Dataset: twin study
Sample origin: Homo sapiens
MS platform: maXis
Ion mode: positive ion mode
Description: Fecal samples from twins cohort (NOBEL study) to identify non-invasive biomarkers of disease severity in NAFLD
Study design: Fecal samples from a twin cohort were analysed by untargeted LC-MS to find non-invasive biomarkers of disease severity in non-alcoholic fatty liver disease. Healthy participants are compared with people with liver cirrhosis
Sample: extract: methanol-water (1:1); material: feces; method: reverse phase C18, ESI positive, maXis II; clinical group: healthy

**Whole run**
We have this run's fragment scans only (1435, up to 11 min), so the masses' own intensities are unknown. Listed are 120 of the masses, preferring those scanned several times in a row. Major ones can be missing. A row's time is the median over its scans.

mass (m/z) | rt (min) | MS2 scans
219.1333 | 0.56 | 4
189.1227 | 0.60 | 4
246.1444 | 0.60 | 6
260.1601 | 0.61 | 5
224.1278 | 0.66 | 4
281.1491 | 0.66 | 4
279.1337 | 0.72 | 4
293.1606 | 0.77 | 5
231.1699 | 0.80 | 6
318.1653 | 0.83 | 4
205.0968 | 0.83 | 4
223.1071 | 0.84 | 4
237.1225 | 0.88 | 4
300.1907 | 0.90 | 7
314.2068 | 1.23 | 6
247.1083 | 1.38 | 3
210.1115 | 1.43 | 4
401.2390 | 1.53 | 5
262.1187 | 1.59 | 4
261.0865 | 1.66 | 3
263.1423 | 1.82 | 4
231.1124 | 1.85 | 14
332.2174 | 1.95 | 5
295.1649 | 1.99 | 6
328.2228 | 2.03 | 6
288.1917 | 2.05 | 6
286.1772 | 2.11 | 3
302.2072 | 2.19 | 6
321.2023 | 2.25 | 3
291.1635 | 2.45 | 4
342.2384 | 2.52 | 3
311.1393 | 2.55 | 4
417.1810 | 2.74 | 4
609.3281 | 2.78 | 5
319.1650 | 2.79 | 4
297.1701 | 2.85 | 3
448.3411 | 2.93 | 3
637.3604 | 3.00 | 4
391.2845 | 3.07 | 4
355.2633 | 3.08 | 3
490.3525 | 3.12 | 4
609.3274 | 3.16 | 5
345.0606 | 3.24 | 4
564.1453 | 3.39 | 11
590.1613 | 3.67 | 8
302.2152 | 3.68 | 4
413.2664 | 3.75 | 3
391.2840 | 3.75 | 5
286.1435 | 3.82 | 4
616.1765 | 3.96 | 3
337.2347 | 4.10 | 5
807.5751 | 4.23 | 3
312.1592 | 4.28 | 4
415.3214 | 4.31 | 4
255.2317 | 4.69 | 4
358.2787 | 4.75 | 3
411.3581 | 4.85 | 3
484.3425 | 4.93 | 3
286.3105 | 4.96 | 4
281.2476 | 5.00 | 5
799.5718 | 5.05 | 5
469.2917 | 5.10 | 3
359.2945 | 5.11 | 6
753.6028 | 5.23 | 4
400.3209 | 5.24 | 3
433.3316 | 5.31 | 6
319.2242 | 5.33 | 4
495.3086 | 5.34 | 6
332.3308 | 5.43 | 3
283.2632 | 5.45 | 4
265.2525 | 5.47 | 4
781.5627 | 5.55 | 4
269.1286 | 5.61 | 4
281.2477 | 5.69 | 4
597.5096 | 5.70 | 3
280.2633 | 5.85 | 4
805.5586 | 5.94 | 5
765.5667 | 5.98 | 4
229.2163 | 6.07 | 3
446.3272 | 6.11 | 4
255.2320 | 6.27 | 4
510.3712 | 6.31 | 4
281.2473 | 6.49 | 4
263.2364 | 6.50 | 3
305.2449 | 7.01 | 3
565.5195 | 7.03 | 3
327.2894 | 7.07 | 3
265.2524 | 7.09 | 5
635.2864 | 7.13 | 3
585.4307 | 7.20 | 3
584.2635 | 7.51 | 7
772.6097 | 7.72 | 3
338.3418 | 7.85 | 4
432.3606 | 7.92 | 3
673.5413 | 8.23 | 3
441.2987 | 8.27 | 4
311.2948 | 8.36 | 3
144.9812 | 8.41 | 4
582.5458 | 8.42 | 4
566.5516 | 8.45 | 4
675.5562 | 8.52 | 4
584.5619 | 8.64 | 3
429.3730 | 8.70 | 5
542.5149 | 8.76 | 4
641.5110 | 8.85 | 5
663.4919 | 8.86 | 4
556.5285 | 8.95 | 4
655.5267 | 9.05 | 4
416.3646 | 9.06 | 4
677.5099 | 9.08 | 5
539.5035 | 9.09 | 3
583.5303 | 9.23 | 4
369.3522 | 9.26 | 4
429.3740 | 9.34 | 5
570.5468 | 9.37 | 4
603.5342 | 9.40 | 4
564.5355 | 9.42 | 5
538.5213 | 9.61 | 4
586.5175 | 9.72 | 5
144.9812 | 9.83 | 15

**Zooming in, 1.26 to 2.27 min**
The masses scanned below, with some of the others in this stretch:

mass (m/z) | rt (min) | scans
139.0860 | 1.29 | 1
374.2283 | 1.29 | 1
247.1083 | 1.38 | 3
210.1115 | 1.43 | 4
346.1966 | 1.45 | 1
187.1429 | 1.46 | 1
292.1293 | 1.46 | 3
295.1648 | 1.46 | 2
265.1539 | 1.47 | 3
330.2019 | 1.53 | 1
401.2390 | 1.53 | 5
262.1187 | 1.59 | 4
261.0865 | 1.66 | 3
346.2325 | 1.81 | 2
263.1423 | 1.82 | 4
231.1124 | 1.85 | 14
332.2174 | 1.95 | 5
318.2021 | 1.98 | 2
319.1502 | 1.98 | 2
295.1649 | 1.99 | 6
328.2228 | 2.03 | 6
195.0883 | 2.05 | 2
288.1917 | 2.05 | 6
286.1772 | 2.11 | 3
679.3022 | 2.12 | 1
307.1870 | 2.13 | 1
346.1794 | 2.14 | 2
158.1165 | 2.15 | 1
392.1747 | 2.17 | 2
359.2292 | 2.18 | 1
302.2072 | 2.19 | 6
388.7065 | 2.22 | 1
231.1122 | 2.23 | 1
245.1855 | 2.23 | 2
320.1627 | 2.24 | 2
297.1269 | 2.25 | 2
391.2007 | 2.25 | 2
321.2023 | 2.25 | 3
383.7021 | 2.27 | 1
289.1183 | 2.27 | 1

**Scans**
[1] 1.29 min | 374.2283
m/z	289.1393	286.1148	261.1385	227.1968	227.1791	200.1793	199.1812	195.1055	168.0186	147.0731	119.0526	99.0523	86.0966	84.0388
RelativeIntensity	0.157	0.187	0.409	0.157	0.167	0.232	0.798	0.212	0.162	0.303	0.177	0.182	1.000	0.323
Best ion formula, uncertain: C17H32N3O6+.

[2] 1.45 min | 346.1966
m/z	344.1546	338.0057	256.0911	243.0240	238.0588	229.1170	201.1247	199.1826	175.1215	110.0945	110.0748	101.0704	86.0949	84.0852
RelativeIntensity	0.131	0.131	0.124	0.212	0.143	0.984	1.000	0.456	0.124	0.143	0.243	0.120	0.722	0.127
Best ion formula, uncertain: C15H28N3O6+.

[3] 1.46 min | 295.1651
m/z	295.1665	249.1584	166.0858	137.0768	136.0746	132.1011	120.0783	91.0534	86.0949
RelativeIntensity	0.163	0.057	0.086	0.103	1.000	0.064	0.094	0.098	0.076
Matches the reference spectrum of H-Tyr-Leu-OH. Formula C15H22N2O4, ion [M+H]+, structure CC(C)CC(NC(=O)C(N)Cc1ccc(O)cc1)C(=O)O. Alternative with the same formula: H-Tyr-Ile-OH (CCC(C)C(NC(=O)C(N)Cc1ccc(O)cc1)C(=O)O).
Annotated peaks:
  91.0534 = C7H7+
  132.1011 = C6H14NO2+
  136.0746 = C8H10NO+
  166.0858 = C9H12NO2+
  249.1584 = C14H21N2O2+
  295.1665 = C15H23N2O4+ precursor

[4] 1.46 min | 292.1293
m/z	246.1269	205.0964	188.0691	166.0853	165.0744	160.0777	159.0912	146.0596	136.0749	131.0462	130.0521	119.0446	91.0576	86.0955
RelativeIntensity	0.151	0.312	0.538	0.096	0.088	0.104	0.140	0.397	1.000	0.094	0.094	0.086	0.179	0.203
C14H18N3O4+; most likely C14H17N3O4 as [M+H]+. No structure assigned.
Annotated peaks:
  86.0955 = C5H12N+
  119.0446 = C3H7N2O3+
  136.0749 = C8H10NO+
  146.0596 = C9H8NO+
  159.0912 = C10H11N2+
  166.0853 = C9H12NO2+
  188.0691 = C11H10NO2+
  205.0964 = C11H13N2O2+

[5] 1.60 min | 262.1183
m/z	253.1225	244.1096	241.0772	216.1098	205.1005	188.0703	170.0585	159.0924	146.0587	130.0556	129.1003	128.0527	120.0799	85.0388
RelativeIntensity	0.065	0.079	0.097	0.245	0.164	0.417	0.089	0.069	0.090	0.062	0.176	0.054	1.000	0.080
C13H16N3O3+; most likely C13H15N3O3 as [M+H]+. No structure assigned. Class: Carboxylic acids and derivatives.
Candidates for C13H15N3O3 [M+H]+, with the chance of each:
  Glycyl-tryptophan, NCC(=O)NC(Cc1c[nH]c2ccccc12)C(=O)O (0.39)
  not listed (0.61)
Annotated peaks:
  85.0388 = C3H5N2O+
  120.0799 = C8H10N+
  146.0587 = C9H8NO+
  170.0585 = C11H8NO+
  188.0703 = C11H10NO2+

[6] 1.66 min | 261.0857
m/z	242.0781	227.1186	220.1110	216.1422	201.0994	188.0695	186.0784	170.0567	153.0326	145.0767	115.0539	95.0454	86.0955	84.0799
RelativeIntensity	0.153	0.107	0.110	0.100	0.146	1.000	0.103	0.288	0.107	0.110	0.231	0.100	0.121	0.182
Best ion formula, uncertain: C13H13N2O4+. A better scan would help confirm this.
Candidates for C13H12N2O4 [M+H]+, with the chance of each:
  O=C(O)C1Cc2c([nH]c3ccccc23)C(C(=O)O)N1 (0.11)
  not listed (0.89)
Annotated peaks:
  115.0539 = C9H7+
  170.0567 = C8H10O4+•
  186.0784 = C11H10N2O+•
  188.0695 = C11H10NO2+

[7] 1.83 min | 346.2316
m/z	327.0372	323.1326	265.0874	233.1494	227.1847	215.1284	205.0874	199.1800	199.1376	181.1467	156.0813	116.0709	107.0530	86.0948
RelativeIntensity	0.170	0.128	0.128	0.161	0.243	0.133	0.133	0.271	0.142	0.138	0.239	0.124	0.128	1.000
Best ion formula, uncertain: C16H32N3O5+. A better scan would help confirm this. Much of the strong signal is not assigned to this ion.

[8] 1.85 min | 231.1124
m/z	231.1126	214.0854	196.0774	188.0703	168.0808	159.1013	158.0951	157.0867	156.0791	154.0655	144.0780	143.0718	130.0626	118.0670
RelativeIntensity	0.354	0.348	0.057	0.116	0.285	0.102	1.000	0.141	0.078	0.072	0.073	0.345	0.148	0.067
Putatively Tetrahydroharman-3-carboxylic acid (C13H14N2O2, [M+H]+): [nH]1c2c(c3ccccc13)CC(C(=O)O)NC2C.
Annotated peaks:
  143.0718 = C10H9N+•
  154.0655 = C11H8N+
  158.0951 = C11H12N+
  168.0808 = C12H10N+
  188.0703 = C11H10NO2+
  214.0854 = C13H12NO2+
  231.1126 = C13H15N2O2+ precursor

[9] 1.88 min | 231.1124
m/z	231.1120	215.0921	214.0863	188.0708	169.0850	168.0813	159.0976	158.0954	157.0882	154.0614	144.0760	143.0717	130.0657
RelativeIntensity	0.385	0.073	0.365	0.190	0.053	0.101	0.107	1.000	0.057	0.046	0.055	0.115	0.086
[M+H]+ of C13H14N2O2, probably Tetrahydroharman-3-carboxylic acid, CC1NC(C(=O)O)Cc2c1[nH]c1ccccc21. A better scan would help confirm this.
Candidates for C13H14N2O2 [M+H]+, with the chance of each:
  Tetrahydroharman-3-carboxylic acid, CC1NC(C(=O)O)Cc2c1[nH]c1ccccc21 (0.80)
  not listed (0.20)
Annotated peaks:
  143.0717 = C10H9N+•
  158.0954 = C11H12N+
  188.0708 = C11H10NO2+
  214.0863 = C13H12NO2+
  231.1120 = C13H15N2O2+ precursor

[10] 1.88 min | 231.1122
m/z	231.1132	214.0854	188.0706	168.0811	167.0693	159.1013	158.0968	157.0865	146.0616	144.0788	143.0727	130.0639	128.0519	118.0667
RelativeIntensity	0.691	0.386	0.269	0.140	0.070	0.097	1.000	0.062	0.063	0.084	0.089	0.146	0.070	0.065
[M+H]+ of C13H14N2O2, probably Tetrahydroharman-3-carboxylic acid, CC1NC(C(=O)O)Cc2c1[nH]c1ccccc21. A better scan would help confirm this.
Candidates for C13H14N2O2 [M+H]+, with the chance of each:
  Tetrahydroharman-3-carboxylic acid, CC1NC(C(=O)O)Cc2c1[nH]c1ccccc21 (0.80)
  not listed (0.20)
Annotated peaks:
  130.0639 = C9H8N+ indolylmethyl (quinolinium)
  158.0968 = C11H12N+
  168.0811 = C12H10N+
  188.0706 = C11H10NO2+
  214.0854 = C13H12NO2+
  231.1132 = C13H15N2O2+ precursor

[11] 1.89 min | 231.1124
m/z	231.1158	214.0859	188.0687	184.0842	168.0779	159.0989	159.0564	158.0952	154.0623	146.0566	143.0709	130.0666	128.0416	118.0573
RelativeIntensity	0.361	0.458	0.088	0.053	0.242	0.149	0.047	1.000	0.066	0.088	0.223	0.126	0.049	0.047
[M+H]+ of C13H14N2O2, probably Tetrahydroharman-3-carboxylic acid, CC1NC(C(=O)O)Cc2c1[nH]c1ccccc21. A better scan would help confirm this.
Candidates for C13H14N2O2 [M+H]+, with the chance of each:
  Tetrahydroharman-3-carboxylic acid, CC1NC(C(=O)O)Cc2c1[nH]c1ccccc21 (0.80)
  not listed (0.20)
Annotated peaks:
  158.0952 = C11H12N+
  214.0859 = C13H12NO2+

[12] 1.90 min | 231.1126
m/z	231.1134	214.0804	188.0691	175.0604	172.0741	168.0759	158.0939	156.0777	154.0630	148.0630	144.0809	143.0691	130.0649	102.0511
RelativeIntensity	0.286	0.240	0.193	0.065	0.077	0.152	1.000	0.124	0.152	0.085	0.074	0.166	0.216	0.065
Ion formula C13H15N2O2+; adduct and structure open. A better scan would help confirm this. Much of the strong signal is not assigned to this ion.

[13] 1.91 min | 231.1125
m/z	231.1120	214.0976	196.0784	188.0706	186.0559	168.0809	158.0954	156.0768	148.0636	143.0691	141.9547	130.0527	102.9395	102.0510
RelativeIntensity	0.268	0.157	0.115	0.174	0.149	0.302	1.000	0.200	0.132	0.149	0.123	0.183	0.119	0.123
C13H15N2O2+; most likely C13H14N2O2 as [M+H]+. No structure assigned.

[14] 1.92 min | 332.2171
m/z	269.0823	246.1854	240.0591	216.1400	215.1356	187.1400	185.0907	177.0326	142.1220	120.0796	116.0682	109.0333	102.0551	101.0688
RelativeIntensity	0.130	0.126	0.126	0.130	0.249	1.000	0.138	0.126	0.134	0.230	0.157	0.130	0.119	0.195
Best ion formula, uncertain: C15H30N3O5+. A better scan would help confirm this.

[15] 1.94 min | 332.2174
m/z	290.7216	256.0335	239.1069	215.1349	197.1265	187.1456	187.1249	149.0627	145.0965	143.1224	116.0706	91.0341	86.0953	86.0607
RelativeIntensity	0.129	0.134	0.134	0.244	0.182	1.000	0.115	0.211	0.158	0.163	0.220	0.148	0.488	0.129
Best ion formula, uncertain: C15H30N3O5+. A better scan would help confirm this.

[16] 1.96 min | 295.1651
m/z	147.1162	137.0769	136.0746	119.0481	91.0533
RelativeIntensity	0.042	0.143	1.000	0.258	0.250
[M+H]+ of C15H22N2O4: H-Tyr-Leu-OH, CC(C)CC(NC(=O)C(N)Cc1ccc(O)cc1)C(=O)O, or an isomer much like it.
Candidates for C15H22N2O4 [M+H]+, with the chance of each:
  H-Tyr-Leu-OH, CC(C)CC(NC(=O)C(N)Cc1ccc(O)cc1)C(=O)O (0.39)
  H-Tyr-Ile-OH, CCC(C)C(NC(=O)C(N)Cc1ccc(O)cc1)C(=O)O (0.09)
  not listed (0.52)
Annotated peaks:
  91.0533 = C7H7+
  119.0481 = C8H7O+
  136.0746 = C8H10NO+
  147.1162 = C11H15+

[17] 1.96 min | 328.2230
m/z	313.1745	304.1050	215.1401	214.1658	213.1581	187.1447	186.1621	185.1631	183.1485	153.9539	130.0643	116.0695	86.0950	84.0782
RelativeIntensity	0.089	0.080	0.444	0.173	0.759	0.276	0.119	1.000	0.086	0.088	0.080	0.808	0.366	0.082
C16H30N3O4+; most likely C16H29N3O4 as [M+H]+. No structure assigned. Class: Carboxylic acids and derivatives.
Candidates for C16H29N3O4 [M+H]+, with the chance of each:
  Ile-Val-Pro, CCC(C)C(N)C(=O)NC(C(=O)N1CCCC1C(=O)O)C(C)C (0.15)
  Leu-Val-Pro, CC(C)CC(N)C(=O)NC(C(=O)N1CCCC1C(=O)O)C(C)C (0.14)
  Val-Leu-Pro, CC(C)CC(NC(=O)C(N)C(C)C)C(=O)N1CCCC1C(=O)O (0.09)
  Val-Ile-Pro, CCC(C)C(NC(=O)C(N)C(C)C)C(=O)N1CCCC1C(=O)O (0.08)
  not listed (0.54)
Annotated peaks:
  116.0695 = C5H10NO2+
  130.0643 = C9H8N+
  183.1485 = C10H19N2O+
  213.1581 = C11H21N2O2+
  215.1401 = C13H17N3+•

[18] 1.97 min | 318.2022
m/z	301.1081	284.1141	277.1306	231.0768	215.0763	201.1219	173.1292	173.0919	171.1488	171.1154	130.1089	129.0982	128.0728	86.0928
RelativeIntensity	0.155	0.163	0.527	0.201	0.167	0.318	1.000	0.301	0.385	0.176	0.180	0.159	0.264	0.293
Best ion formula, uncertain: C14H28N3O5+. A better scan would help confirm this.

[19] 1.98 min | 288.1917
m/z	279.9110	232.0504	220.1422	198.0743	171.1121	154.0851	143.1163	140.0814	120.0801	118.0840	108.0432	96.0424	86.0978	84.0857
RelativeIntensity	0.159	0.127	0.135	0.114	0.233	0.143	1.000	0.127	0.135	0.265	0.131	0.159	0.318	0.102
Ion formula C13H26N3O4+; adduct and structure open. A better scan would help confirm this. Much of the strong signal is not assigned to this ion.

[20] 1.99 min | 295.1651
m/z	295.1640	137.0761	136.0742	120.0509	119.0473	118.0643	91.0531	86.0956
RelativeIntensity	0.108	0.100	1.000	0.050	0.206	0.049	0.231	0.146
Ion formula C15H23N2O4+; adduct and structure open. A better scan would help confirm this.

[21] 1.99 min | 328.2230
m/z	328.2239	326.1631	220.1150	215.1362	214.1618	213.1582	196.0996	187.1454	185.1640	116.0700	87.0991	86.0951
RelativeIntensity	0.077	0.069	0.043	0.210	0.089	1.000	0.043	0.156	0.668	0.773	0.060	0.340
C16H30N3O4+; most likely C16H29N3O4 as [M+H]+. No structure assigned. A better scan would help confirm this.
Candidates for C16H29N3O4 [M+H]+, with the chance of each:
  Leu-Val-Pro, CC(C)CC(N)C(=O)NC(C(=O)N1CCCC1C(=O)O)C(C)C (0.12)
  Ile-Val-Pro, CCC(C)C(N)C(=O)NC(C(=O)N1CCCC1C(=O)O)C(C)C (0.11)
  Val-Leu-Pro, CC(C)CC(NC(=O)C(N)C(C)C)C(=O)N1CCCC1C(=O)O (0.10)
  Val-Ile-Pro, CCC(C)C(NC(=O)C(N)C(C)C)C(=O)N1CCCC1C(=O)O (0.10)
  not listed (0.57)
Annotated peaks:
  86.0951 = C5H12N+
  116.0700 = C5H10NO2+
  185.1640 = C10H21N2O+
  213.1582 = C11H21N2O2+
  328.2239 = C16H30N3O4+ precursor

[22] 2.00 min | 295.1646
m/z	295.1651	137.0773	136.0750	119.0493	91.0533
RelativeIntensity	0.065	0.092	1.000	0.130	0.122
[M+H]+, C15H22N2O4, CC(C)CC(NC(=O)C(N)Cc1ccc(O)cc1)C(=O)O, H-Tyr-Leu-OH [level 2] The spectrum does not separate it from H-Tyr-Ile-OH (CCC(C)C(NC(=O)C(N)Cc1ccc(O)cc1)C(=O)O).
Annotated peaks:
  91.0533 = C7H7+
  119.0493 = C8H7O+
  136.0750 = C8H10NO+

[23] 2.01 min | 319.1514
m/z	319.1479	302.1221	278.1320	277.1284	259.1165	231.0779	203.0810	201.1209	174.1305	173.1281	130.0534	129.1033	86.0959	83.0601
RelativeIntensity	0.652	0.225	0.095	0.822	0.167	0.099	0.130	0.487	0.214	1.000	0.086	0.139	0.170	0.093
Candidate ion formulas, none certain: C14H19N6O3+ 0.61. The first would be C14H18N6O3 as [M+H]+. Under C14H19N6O3+: fragments: 277.1284 C13H17N4O3+, 203.0810 C11H11N2O2+, 86.0959 C5H12N+, 83.0601 C4H7N2+.

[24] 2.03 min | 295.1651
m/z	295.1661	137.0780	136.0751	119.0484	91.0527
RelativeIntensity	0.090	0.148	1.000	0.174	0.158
C15H23N2O4+; most likely C15H22N2O4 as [M+H]+. No structure assigned. A better scan would help confirm this.
Annotated peaks:
  119.0484 = C8H7O+
  136.0751 = C8H10NO+
  295.1661 = C15H23N2O4+ precursor

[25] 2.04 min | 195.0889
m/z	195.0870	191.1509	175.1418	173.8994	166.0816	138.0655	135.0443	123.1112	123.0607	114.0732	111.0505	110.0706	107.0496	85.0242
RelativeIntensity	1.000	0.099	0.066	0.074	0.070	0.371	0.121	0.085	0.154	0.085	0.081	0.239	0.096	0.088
Fragments with one fitting formula: 138.0655 C6H8N3O+, 110.0706 C5H8N3+. Often a marker: 110.0706 (histidine immonium); isomers are possible.

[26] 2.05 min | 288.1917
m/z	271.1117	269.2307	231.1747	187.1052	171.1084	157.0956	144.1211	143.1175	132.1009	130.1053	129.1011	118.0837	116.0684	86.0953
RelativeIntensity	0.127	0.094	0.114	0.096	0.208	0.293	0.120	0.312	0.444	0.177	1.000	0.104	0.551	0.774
Best ion formula, uncertain: C13H26N3O4+.
Candidates for C13H25N3O4 [M+H]+, with the chance of each:
  Gly-Val-Ile, CCC(C)C(NC(=O)C(NC(=O)CN)C(C)C)C(=O)O (0.12)
  Gly-Ile-Val, CCC(C)C(NC(=O)CN)C(=O)NC(C(=O)O)C(C)C (0.06)
  Gly-Val-Leu, CC(C)CC(NC(=O)C(NC(=O)CN)C(C)C)C(=O)O (0.04)
  Gly-Leu-Val, CC(C)CC(NC(=O)CN)C(=O)NC(C(=O)O)C(C)C (0.04)
  not listed (0.74)
Annotated peaks:
  86.0953 = C5H12N+
  129.1011 = C6H13N2O+
  132.1009 = C6H14NO2+
  143.1175 = C7H15N2O+
  157.0956 = C7H13N2O2+

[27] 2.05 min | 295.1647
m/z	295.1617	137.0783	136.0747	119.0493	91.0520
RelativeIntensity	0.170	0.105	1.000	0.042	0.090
[M+H]+ of C15H22N2O4: H-Tyr-Leu-OH, CC(C)CC(NC(=O)C(N)Cc1ccc(O)cc1)C(=O)O, or an isomer much like it.
Candidates for C15H22N2O4 [M+H]+, with the chance of each:
  H-Tyr-Leu-OH, CC(C)CC(NC(=O)C(N)Cc1ccc(O)cc1)C(=O)O (0.39)
  H-Tyr-Ile-OH, CCC(C)C(NC(=O)C(N)Cc1ccc(O)cc1)C(=O)O (0.09)
  not listed (0.52)
Annotated peaks:
  119.0493 = C8H7O+
  136.0747 = C8H10NO+
  295.1617 = C15H23N2O4+ precursor

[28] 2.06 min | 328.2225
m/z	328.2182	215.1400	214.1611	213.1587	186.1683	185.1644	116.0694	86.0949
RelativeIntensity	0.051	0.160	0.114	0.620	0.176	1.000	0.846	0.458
C16H30N3O4+; most likely C16H29N3O4 as [M+H]+. No structure assigned.
Candidates for C16H29N3O4 [M+H]+, with the chance of each:
  Val-Leu-Pro, CC(C)CC(NC(=O)C(N)C(C)C)C(=O)N1CCCC1C(=O)O (0.29)
  Val-Ile-Pro, CCC(C)C(NC(=O)C(N)C(C)C)C(=O)N1CCCC1C(=O)O (0.14)
  Ile-Val-Pro, CCC(C)C(N)C(=O)NC(C(=O)N1CCCC1C(=O)O)C(C)C (0.06)
  Leu-Val-Pro, CC(C)CC(N)C(=O)NC(C(=O)N1CCCC1C(=O)O)C(C)C (0.05)
  not listed (0.46)
Annotated peaks:
  116.0694 = C5H10NO2+
  185.1644 = C10H21N2O+
  213.1587 = C11H21N2O2+
  215.1400 = C13H17N3+•
  328.2182 = C16H30N3O4+ precursor

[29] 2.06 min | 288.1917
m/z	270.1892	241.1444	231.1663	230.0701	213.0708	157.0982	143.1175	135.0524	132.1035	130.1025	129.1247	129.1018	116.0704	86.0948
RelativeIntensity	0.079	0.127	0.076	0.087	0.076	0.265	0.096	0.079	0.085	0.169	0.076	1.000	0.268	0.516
Best ion formula, uncertain: C13H26N3O4+.
Candidates for C13H25N3O4 [M+H]+, with the chance of each:
  Gly-Val-Ile, CCC(C)C(NC(=O)C(NC(=O)CN)C(C)C)C(=O)O (0.12)
  Val-Gly-Ile, CCC(C)C(NC(=O)CNC(=O)C(N)C(C)C)C(=O)O (0.08)
  Gly-Ile-Val, CCC(C)C(NC(=O)CN)C(=O)NC(C(=O)O)C(C)C (0.06)
  Gly-Val-Leu, CC(C)CC(NC(=O)C(NC(=O)CN)C(C)C)C(=O)O (0.04)
  not listed (0.70)
Annotated peaks:
  116.0704 = C5H10NO2+
  129.1018 = C6H13N2O+
  143.1175 = C7H15N2O+

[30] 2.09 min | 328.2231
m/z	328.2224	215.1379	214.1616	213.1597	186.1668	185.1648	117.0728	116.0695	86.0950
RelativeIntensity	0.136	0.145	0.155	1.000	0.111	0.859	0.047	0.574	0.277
C16H30N3O4+; most likely C16H29N3O4 as [M+H]+. No structure assigned. Class: Carboxylic acids and derivatives.
Candidates for C16H29N3O4 [M+H]+, with the chance of each:
  Val-Leu-Pro, CC(C)CC(NC(=O)C(N)C(C)C)C(=O)N1CCCC1C(=O)O (0.29)
  Val-Ile-Pro, CCC(C)C(NC(=O)C(N)C(C)C)C(=O)N1CCCC1C(=O)O (0.14)
  Ile-Val-Pro, CCC(C)C(N)C(=O)NC(C(=O)N1CCCC1C(=O)O)C(C)C (0.06)
  Leu-Val-Pro, CC(C)CC(N)C(=O)NC(C(=O)N1CCCC1C(=O)O)C(C)C (0.05)
  not listed (0.46)
Annotated peaks:
  116.0695 = C5H10NO2+
  185.1648 = C10H21N2O+
  213.1597 = C11H21N2O2+
  215.1379 = C10H19N2O3+
  328.2224 = C16H30N3O4+ precursor

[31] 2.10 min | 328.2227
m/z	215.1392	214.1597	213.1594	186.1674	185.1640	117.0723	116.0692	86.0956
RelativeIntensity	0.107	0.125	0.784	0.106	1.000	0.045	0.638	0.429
C16H30N3O4+; most likely C16H29N3O4 as [M+H]+. No structure assigned.
Candidates for C16H29N3O4 [M+H]+, with the chance of each:
  Val-Leu-Pro, CC(C)CC(NC(=O)C(N)C(C)C)C(=O)N1CCCC1C(=O)O (0.29)
  Val-Ile-Pro, CCC(C)C(NC(=O)C(N)C(C)C)C(=O)N1CCCC1C(=O)O (0.14)
  Ile-Val-Pro, CCC(C)C(N)C(=O)NC(C(=O)N1CCCC1C(=O)O)C(C)C (0.06)
  Leu-Val-Pro, CC(C)CC(N)C(=O)NC(C(=O)N1CCCC1C(=O)O)C(C)C (0.05)
  not listed (0.46)
Annotated peaks:
  86.0956 = C5H12N+
  116.0692 = C5H10NO2+
  185.1640 = C10H21N2O+
  213.1594 = C11H21N2O2+

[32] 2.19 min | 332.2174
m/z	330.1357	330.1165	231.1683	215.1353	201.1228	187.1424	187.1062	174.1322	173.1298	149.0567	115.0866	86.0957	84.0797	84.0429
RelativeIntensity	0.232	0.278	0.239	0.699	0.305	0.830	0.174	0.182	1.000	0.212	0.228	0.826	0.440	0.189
Ion formula C15H30N3O5+; adduct and structure open.

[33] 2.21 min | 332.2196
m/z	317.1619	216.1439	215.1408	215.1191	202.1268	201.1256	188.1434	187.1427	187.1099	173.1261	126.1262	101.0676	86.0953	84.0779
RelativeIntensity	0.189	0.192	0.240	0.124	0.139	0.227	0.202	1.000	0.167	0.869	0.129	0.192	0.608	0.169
Ion formula C15H30N3O5+; adduct and structure open. A better scan would help confirm this.

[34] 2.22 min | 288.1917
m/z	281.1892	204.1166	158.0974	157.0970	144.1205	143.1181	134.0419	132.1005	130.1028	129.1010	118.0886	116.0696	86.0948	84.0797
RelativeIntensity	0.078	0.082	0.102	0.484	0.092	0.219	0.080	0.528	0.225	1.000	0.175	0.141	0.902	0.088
C13H26N3O4+; most likely C13H25N3O4 as [M+H]+. No structure assigned. A better scan would help confirm this.
Candidates for C13H25N3O4 [M+H]+, with the chance of each:
  Gly-Val-Ile, CCC(C)C(NC(=O)C(NC(=O)CN)C(C)C)C(=O)O (0.14)
  Gly-Val-Leu, CC(C)CC(NC(=O)C(NC(=O)CN)C(C)C)C(=O)O (0.09)
  not listed (0.77)
Annotated peaks:
  84.0797 = C5H10N+
  116.0696 = C5H10NO2+
  129.1010 = C6H13N2O+
  132.1005 = C6H14NO2+
  143.1181 = C7H15N2O+
  157.0970 = C7H13N2O2+

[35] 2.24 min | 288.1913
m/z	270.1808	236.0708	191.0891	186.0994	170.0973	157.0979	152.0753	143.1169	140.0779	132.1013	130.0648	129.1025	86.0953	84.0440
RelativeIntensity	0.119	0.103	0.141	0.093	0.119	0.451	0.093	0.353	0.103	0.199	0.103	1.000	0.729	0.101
Best ion formula, uncertain: C13H26N3O4+.
Candidates for C13H25N3O4 [M+H]+, with the chance of each:
  Gly-Val-Ile, CCC(C)C(NC(=O)C(NC(=O)CN)C(C)C)C(=O)O (0.10)
  Gly-Val-Leu, CC(C)CC(NC(=O)C(NC(=O)CN)C(C)C)C(=O)O (0.08)
  Gly-Ile-Val, CCC(C)C(NC(=O)CN)C(=O)NC(C(=O)O)C(C)C (0.04)
  not listed (0.78)
Annotated peaks:
  84.0440 = C4H6NO+
  86.0953 = C5H12N+
  129.1025 = C6H13N2O+
  130.0648 = C9H8N+
  132.1013 = C6H14NO2+
  143.1169 = C7H15N2O+
  270.1808 = C13H24N3O3+

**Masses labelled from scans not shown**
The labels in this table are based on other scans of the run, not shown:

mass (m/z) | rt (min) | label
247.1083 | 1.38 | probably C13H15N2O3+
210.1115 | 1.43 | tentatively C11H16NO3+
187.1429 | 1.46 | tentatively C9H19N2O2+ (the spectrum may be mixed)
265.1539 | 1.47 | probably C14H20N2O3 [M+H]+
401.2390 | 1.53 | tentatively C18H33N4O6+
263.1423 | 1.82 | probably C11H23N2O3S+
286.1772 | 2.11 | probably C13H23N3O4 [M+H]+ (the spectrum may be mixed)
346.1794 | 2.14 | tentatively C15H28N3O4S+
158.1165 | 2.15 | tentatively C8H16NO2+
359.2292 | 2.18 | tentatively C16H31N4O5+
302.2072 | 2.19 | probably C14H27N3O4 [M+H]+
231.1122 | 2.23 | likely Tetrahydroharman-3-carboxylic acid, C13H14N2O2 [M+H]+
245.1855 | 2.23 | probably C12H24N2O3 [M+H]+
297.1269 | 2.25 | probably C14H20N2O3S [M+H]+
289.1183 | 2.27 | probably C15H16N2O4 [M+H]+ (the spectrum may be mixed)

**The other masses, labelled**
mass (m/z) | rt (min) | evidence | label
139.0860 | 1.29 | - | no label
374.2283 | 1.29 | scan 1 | tentatively C17H32N3O6+
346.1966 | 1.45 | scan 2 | tentatively C15H28N3O6+
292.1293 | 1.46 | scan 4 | probably C14H17N3O4 [M+H]+
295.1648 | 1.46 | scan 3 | putatively H-Tyr-Leu-OH or an isomer, C15H22N2O4 [M+H]+
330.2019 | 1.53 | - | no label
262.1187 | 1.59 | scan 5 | probably C13H15N3O3 [M+H]+
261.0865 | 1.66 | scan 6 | tentatively C13H13N2O4+
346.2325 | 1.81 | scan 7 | tentatively C16H32N3O5+ (the spectrum may be mixed)
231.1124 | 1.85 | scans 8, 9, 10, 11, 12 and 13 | putatively Tetrahydroharman-3-carboxylic acid, C13H14N2O2 [M+H]+
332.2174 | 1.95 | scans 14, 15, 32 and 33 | tentatively C15H30N3O5+
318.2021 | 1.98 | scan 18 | tentatively C14H28N3O5+
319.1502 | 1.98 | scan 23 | no label
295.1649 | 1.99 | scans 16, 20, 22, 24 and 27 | H-Tyr-Leu-OH or an isomer, C15H22N2O4 [M+H]+
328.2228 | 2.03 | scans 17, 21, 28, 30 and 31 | probably C16H29N3O4 [M+H]+
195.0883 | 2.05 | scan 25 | no label
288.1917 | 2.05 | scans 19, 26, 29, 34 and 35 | probably C13H25N3O4 [M+H]+
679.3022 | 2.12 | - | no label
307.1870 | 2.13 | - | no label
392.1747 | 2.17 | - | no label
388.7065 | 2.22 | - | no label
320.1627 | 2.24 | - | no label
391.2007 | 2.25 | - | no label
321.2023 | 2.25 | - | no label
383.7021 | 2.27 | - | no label